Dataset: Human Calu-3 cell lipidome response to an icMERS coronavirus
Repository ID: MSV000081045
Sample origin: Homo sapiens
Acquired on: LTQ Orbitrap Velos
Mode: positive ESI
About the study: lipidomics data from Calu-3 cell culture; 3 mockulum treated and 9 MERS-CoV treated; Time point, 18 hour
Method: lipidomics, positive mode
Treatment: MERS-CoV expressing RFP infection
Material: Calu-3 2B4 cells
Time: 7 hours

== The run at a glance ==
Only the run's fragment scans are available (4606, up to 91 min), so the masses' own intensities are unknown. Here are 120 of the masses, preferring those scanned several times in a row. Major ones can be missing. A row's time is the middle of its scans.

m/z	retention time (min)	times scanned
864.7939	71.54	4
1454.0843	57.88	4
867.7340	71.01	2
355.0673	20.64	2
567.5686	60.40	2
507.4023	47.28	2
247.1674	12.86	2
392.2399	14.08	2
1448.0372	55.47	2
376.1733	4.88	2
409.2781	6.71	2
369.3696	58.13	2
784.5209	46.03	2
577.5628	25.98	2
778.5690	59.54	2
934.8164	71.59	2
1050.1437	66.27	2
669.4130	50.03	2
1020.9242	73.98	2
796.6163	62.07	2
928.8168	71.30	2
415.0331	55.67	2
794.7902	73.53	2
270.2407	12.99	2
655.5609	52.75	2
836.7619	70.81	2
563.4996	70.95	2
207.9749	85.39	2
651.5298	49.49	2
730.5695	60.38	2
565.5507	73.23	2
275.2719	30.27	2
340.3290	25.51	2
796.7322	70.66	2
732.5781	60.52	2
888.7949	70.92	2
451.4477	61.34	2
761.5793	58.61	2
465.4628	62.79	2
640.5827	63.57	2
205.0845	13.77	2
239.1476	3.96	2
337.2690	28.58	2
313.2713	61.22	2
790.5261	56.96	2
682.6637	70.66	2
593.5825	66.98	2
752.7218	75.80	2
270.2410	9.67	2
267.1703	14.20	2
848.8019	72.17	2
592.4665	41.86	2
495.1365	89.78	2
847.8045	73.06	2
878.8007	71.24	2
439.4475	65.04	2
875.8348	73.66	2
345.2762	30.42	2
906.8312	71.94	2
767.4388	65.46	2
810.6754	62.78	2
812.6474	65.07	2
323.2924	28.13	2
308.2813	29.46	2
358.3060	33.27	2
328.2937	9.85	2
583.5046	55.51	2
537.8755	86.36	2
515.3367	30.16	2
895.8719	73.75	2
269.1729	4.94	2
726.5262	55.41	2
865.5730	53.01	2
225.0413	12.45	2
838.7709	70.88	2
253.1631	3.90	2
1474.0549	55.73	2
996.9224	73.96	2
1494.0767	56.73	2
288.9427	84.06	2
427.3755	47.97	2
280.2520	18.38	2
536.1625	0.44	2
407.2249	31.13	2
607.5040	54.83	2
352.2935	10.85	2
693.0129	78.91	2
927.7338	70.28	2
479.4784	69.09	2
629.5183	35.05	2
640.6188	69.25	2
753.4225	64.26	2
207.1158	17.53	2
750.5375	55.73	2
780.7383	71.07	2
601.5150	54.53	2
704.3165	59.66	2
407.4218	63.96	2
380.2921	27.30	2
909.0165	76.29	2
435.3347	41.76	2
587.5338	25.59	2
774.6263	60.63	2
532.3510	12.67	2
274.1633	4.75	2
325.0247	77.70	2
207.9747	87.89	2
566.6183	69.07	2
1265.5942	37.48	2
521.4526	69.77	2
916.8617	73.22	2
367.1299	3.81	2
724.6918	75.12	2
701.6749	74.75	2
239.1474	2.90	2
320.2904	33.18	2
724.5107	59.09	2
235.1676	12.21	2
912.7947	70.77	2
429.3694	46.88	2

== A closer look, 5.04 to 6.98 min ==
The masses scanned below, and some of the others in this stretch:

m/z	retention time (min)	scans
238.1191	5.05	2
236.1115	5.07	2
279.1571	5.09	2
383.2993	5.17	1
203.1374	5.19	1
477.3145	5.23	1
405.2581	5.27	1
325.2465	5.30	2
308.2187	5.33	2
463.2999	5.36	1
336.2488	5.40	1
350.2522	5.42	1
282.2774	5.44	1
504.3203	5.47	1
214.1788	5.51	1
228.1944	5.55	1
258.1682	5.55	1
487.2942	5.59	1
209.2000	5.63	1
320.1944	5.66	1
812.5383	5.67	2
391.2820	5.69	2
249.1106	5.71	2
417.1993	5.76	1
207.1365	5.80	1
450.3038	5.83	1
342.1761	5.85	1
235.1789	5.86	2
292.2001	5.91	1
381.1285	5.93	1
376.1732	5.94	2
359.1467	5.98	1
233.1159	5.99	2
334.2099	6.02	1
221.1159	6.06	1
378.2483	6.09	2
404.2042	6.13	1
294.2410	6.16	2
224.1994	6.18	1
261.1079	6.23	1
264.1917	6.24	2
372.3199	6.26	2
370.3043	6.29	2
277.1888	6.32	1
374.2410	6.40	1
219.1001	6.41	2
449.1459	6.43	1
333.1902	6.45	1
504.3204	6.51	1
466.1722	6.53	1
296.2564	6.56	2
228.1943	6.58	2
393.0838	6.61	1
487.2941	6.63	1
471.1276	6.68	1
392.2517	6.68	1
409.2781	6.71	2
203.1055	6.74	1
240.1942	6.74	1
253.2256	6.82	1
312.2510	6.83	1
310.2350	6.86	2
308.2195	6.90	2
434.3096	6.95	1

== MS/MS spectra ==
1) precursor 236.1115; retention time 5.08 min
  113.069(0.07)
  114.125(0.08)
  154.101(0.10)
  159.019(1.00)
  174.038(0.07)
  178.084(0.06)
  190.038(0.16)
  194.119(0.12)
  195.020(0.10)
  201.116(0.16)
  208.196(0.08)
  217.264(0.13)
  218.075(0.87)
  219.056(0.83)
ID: Ion formula probably C9H18NO6+. A better scan would help confirm this. Much of the strong signal is not assigned to this ion.

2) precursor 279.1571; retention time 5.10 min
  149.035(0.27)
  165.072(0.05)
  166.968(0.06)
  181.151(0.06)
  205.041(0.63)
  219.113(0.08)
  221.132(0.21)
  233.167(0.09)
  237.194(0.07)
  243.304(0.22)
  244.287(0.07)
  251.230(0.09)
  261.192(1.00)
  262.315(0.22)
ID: The ion is C16H23O4+. A better scan would help confirm this. Much of the strong signal is not assigned to this ion.

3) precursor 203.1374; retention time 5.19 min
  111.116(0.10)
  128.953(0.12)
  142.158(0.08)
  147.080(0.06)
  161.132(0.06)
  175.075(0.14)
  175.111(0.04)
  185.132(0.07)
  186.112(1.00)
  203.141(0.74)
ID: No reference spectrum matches. Ranked ion formulas (unconfirmed): C9H19N2O3+ 0.88. Assuming C9H19N2O3+: assigned product ions: 186.112 C9H16NO3+, 111.116 C8H15+. Mass differences fit NH3 to 186.112.

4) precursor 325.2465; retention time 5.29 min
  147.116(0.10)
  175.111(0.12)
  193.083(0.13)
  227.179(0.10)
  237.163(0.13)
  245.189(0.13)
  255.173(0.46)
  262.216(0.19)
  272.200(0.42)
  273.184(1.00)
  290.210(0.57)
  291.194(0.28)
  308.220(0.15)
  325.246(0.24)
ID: Ion formula probably C18H33N2O3+. A better scan would help confirm this.

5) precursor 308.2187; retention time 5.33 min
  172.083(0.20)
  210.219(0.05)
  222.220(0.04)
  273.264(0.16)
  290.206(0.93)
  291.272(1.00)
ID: The ion is C18H30NO3+. A better scan would help confirm this. Much of the strong signal is not assigned to this ion.

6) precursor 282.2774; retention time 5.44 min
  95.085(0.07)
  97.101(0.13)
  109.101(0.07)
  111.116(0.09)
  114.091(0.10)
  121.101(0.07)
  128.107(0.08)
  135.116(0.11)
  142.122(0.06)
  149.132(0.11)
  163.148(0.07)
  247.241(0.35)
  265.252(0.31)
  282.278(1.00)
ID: A weak lead: FA 18:1 amide, C18H35NO, [M+H]+. Confidence 0.61.
Peaks: 282.278: precursor; 265.252: C18H33O+ (NH3 lost); 247.241: C18H31+ (H2O + NH3 lost); 149.132: C11H17+; 142.122: C8H16NO+ (C10H20 lost); 135.116: C10H15+; 128.107: C7H14NO+ (C11H22 lost); 121.101: C9H13+; 114.091: C6H12NO+ (C12H24 lost); 111.116: C8H15+ (C10H21NO lost); 109.101: C8H13+ (C10H23NO lost); 97.101: C7H13+ (C11H23NO lost); 95.085: C7H11+ (C11H25NO lost)

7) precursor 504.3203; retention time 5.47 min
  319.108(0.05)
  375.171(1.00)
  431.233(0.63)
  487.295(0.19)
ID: Ion formula probably C29H47NO4P+. Confidence 0.59.
Peaks: 487.295: C29H44O4P+ (NH3 lost); 431.233: C25H36O4P+ (C4H11N lost); 375.171: C21H28O4P+ (C8H19N lost); 319.108: C17H20O4P+ (C12H27N lost)
Candidates for C29H43O4P [M+NH4]+, with the chance of each: 47% CC(C)(C)c1cc2c(c(C(C)(C)C)c1)OP(=O)(O)Oc1c(cc(C(C)(C)C)cc1C(C)(C)C)C2; 53% not listed

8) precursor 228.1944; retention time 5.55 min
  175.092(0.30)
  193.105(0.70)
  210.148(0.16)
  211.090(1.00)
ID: The ion is C13H26NO2+. A better scan would help confirm this. Much of the strong signal is not assigned to this ion.

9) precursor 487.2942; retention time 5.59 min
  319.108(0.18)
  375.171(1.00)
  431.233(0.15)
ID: Tentatively CC(C)(C)c1cc2c(c(C(C)(C)C)c1)OP(=O)(O)Oc1c(cc(C(C)(C)C)cc1C(C)(C)C)C2 (C29H43O4P, [M+H]+). Confidence 0.53.
Peaks: 431.233: C25H36O4P+ (C4H8 lost); 375.171: C21H28O4P+ (C8H16 lost); 319.108: C17H20O4P+ (C12H24 lost)
Candidates for C29H43O4P [M+H]+, with the chance of each: 53% CC(C)(C)c1cc2c(c(C(C)(C)C)c1)OP(=O)(O)Oc1c(cc(C(C)(C)C)cc1C(C)(C)C)C2; 4% CC(C)(C)c1ccc2c(C(C)(C)C)c1Cc1c(C(C)(C)C)ccc(c1C(C)(C)C)OP(=O)(O)O2; 4% COP1(=O)Oc2c(cc(C(C)(C)C)cc2C(C)(C)C)-c2cc(C(C)(C)C)cc(C(C)(C)C)c2O1; 4% CC(C)(C)c1cc2c(c(C(C)(C)C)c1)Cc1c(cc(C(C)(C)C)cc1C(C)(C)C)OP(=O)(O)O2; 35% not listed

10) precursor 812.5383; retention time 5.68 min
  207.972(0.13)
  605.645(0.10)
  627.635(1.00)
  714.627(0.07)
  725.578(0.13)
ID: Ion formula probably C44H79NO10P+. This ion alone may not settle the call. Much of the strong signal is not assigned to this ion.

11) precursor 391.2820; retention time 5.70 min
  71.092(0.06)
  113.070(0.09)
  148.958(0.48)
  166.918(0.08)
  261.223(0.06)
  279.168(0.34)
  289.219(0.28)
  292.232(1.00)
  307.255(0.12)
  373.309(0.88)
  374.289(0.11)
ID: Ion formula probably C24H39O4+. A better scan would help confirm this. Much of the strong signal is not assigned to this ion.

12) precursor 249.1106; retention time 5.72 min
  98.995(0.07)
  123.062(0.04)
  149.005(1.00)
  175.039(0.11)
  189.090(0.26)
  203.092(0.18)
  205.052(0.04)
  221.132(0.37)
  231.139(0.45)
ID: The ion is C14H17O4+. A better scan would help confirm this. Much of the strong signal is not assigned to this ion.

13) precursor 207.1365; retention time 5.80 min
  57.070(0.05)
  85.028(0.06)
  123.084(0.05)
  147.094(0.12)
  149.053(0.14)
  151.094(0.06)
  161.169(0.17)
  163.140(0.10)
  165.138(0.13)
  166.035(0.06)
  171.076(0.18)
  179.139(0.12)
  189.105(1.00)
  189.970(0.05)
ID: The ion is C13H19O2+. A better scan would help confirm this. Much of the strong signal is not assigned to this ion.

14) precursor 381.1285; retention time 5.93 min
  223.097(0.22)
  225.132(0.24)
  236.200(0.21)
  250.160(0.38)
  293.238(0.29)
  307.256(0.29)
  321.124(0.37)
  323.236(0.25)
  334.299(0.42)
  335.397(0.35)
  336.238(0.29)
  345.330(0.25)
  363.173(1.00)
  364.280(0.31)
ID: Ion formula probably C20H22NaO6+.

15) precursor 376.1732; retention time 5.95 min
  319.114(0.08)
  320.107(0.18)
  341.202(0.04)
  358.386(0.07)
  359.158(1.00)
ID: Ion formula probably C20H26NO6+. A better scan would help confirm this. Much of the strong signal is not assigned to this ion.

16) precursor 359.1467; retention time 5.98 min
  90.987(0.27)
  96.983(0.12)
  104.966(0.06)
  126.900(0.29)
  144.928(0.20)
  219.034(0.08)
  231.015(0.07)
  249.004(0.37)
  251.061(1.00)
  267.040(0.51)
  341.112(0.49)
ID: Ion formula probably C20H23O6+. A better scan would help confirm this. Much of the strong signal is not assigned to this ion.

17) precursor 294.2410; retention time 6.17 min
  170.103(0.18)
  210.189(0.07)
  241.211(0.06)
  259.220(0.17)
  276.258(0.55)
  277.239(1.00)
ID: The ion is C18H32NO2+. A better scan would help confirm this. Confidence 0.98.
Peaks: 277.239: C18H31NO+•

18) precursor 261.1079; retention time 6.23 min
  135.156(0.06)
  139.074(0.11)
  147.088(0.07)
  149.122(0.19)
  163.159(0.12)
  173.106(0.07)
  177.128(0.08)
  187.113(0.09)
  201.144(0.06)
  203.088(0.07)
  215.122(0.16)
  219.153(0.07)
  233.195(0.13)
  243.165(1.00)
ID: Ion formula probably C13H18NaO4+. This ion alone may not settle the call. Much of the strong signal is not assigned to this ion.

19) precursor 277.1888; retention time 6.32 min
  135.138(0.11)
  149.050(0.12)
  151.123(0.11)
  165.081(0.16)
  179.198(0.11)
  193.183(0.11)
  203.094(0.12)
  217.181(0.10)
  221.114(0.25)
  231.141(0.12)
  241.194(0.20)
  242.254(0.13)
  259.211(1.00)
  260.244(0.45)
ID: Ion formula probably C16H25N2O2+. A better scan would help confirm this. Much of the strong signal is not assigned to this ion.

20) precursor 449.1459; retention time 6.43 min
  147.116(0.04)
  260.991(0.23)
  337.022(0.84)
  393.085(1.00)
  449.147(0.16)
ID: Tentatively CC(C)(C)c1ccc(OP2(=O)OCC3(COP(=O)(O)OC3)CO2)c(C(C)(C)C)c1 (C19H30O8P2, [M+H]+). Confidence 0.51.
Peaks: 449.147: precursor; 393.085: C15H23O8P2+ (C4H8 lost); 337.022: C11H15O8P2+ (C8H16 lost); 260.991: C5H11O8P2+ (C14H20 lost); 147.116: C11H15+
Candidates for C19H30O8P2 [M+H]+, with the chance of each: 51% CC(C)(C)c1ccc(OP2(=O)OCC3(COP(=O)(O)OC3)CO2)c(C(C)(C)C)c1; 49% not listed

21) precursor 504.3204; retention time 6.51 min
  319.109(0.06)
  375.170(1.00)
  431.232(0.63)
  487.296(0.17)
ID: Ion formula probably C29H47NO4P+. Confidence 0.59.
Peaks: 487.296: C29H44O4P+ (NH3 lost); 431.232: C25H36O4P+ (C4H11N lost); 375.170: C21H28O4P+ (C8H19N lost); 319.109: C17H20O4P+ (C12H27N lost)
Candidates for C29H43O4P [M+NH4]+, with the chance of each: 47% CC(C)(C)c1cc2c(c(C(C)(C)C)c1)OP(=O)(O)Oc1c(cc(C(C)(C)C)cc1C(C)(C)C)C2; 53% not listed

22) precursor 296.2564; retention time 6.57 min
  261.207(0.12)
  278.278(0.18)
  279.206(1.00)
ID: The ion is C18H34NO2+. A better scan would help confirm this. Much of the strong signal is not assigned to this ion.

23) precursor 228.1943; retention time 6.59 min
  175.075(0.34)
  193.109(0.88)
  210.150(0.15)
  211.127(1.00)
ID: Ion formula probably C13H26NO2+. A better scan would help confirm this. Much of the strong signal is not assigned to this ion.

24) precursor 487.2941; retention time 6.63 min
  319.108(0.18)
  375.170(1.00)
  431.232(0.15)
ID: Tentatively CC(C)(C)c1cc2c(c(C(C)(C)C)c1)OP(=O)(O)Oc1c(cc(C(C)(C)C)cc1C(C)(C)C)C2 (C29H43O4P, [M+H]+). Confidence 0.53. Class: Organic phosphoric acids and derivatives.
Peaks: 431.232: C25H36O4P+ (C4H8 lost); 375.170: C21H28O4P+ (C8H16 lost); 319.108: C17H20O4P+ (C12H24 lost)
Candidates for C29H43O4P [M+H]+, with the chance of each: 53% CC(C)(C)c1cc2c(c(C(C)(C)C)c1)OP(=O)(O)Oc1c(cc(C(C)(C)C)cc1C(C)(C)C)C2; 4% CC(C)(C)c1ccc2c(C(C)(C)C)c1Cc1c(C(C)(C)C)ccc(c1C(C)(C)C)OP(=O)(O)O2; 4% COP1(=O)Oc2c(cc(C(C)(C)C)cc2C(C)(C)C)-c2cc(C(C)(C)C)cc(C(C)(C)C)c2O1; 4% CC(C)(C)c1cc2c(c(C(C)(C)C)c1)Cc1c(cc(C(C)(C)C)cc1C(C)(C)C)OP(=O)(O)O2; 35% not listed

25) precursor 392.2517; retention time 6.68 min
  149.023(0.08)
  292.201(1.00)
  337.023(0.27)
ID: Ion formula probably C21H34N3O4+. Confidence 0.64.
Peaks: 292.201: C16H26N3O2+ (C5H8O2 lost); 149.023: C8H5O3+

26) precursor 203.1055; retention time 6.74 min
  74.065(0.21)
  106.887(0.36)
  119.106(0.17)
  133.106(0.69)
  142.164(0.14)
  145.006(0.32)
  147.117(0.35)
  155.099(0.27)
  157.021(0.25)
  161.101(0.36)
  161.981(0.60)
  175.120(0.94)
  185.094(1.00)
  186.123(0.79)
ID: The ion is C13H15O2+. A better scan would help confirm this. Much of the strong signal is not assigned to this ion.

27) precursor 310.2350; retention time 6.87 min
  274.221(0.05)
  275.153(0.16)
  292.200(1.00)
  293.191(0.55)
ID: Ion formula probably C18H32NO3+. This ion alone may not settle the call. Much of the strong signal is not assigned to this ion.

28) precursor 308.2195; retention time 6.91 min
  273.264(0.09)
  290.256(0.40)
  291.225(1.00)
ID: The ion is C18H30NO3+. A better scan would help confirm this. Much of the strong signal is not assigned to this ion.

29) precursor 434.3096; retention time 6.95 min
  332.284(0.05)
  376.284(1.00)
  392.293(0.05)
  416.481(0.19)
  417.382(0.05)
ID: Ion formula probably C23H40N5O3+. A better scan would help confirm this.

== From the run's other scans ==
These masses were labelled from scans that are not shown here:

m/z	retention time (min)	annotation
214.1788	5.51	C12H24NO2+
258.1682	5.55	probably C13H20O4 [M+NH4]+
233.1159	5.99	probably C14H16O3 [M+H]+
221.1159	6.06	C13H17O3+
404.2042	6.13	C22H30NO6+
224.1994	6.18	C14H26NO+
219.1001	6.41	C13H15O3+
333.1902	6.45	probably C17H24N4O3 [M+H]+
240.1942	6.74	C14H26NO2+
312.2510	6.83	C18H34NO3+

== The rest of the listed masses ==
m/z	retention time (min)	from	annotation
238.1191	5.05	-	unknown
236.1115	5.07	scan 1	tentatively C9H18NO6+ (the spectrum may be mixed)
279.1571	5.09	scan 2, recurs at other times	probably C16H23O4+ (the spectrum may be mixed) (perhaps background, or a peak's tail)
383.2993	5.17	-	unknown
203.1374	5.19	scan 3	unknown
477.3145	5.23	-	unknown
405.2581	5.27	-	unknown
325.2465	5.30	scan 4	tentatively C18H33N2O3+
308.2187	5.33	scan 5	probably C18H30NO3+ (the spectrum may be mixed)
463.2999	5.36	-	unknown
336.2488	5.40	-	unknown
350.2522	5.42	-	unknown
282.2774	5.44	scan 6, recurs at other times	tentatively FA 18:1 amide, C18H35NO [M+H]+, usually a lab contaminant (perhaps background, or a peak's tail)
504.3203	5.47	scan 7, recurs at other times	tentatively C29H47NO4P+ (perhaps background, or a peak's tail)
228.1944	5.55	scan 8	probably C13H26NO2+ (the spectrum may be mixed)
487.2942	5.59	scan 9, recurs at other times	tentatively CC(C)(C)c1cc2c(c(C(C)(C)C)c1)OP(=O)(O)Oc1c(cc(C(C)(C)C)cc1C(C)(C)C)C2, C29H43O4P [M+H]+, usually a lab contaminant (perhaps background, or a peak's tail)
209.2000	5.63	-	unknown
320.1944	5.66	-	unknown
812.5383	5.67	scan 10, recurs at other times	tentatively C44H79NO10P+ (the spectrum may be mixed) (perhaps background, or a peak's tail)
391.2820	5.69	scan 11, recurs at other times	tentatively C24H39O4+ (the spectrum may be mixed) (perhaps background, or a peak's tail)
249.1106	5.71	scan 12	probably C14H17O4+ (the spectrum may be mixed)
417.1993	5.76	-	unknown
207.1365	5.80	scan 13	probably C13H19O2+ (the spectrum may be mixed)
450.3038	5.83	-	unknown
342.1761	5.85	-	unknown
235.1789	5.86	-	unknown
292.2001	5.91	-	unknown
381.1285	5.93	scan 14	tentatively C20H22NaO6+
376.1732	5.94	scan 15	tentatively C20H26NO6+ (the spectrum may be mixed)
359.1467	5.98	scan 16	tentatively C20H23O6+ (the spectrum may be mixed)
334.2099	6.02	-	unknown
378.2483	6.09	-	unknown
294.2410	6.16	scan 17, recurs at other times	probably C18H32NO2+ (perhaps background, or a peak's tail)
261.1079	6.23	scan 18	tentatively C13H18NaO4+ (the spectrum may be mixed)
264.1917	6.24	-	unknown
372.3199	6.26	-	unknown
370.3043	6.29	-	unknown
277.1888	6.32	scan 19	tentatively C16H25N2O2+ (the spectrum may be mixed)
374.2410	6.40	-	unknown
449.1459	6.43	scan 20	tentatively CC(C)(C)c1ccc(OP2(=O)OCC3(COP(=O)(O)OC3)CO2)c(C(C)(C)C)c1, C19H30O8P2 [M+H]+, usually a lab contaminant
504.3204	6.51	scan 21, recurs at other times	tentatively C29H47NO4P+ (perhaps background, or a peak's tail)
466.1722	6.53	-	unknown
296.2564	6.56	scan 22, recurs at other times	probably C18H34NO2+ (the spectrum may be mixed) (perhaps background, or a peak's tail)
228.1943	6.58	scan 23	tentatively C13H26NO2+ (the spectrum may be mixed)
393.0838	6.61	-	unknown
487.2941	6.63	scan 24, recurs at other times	tentatively CC(C)(C)c1cc2c(c(C(C)(C)C)c1)OP(=O)(O)Oc1c(cc(C(C)(C)C)cc1C(C)(C)C)C2, C29H43O4P [M+H]+, usually a lab contaminant (perhaps background, or a peak's tail)
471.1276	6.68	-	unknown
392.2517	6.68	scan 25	tentatively C21H34N3O4+
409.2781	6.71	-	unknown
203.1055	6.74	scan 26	probably C13H15O2+ (the spectrum may be mixed)
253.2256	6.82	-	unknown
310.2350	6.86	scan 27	tentatively C18H32NO3+ (the spectrum may be mixed)
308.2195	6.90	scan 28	probably C18H30NO3+ (the spectrum may be mixed)
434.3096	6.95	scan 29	tentatively C23H40N5O3+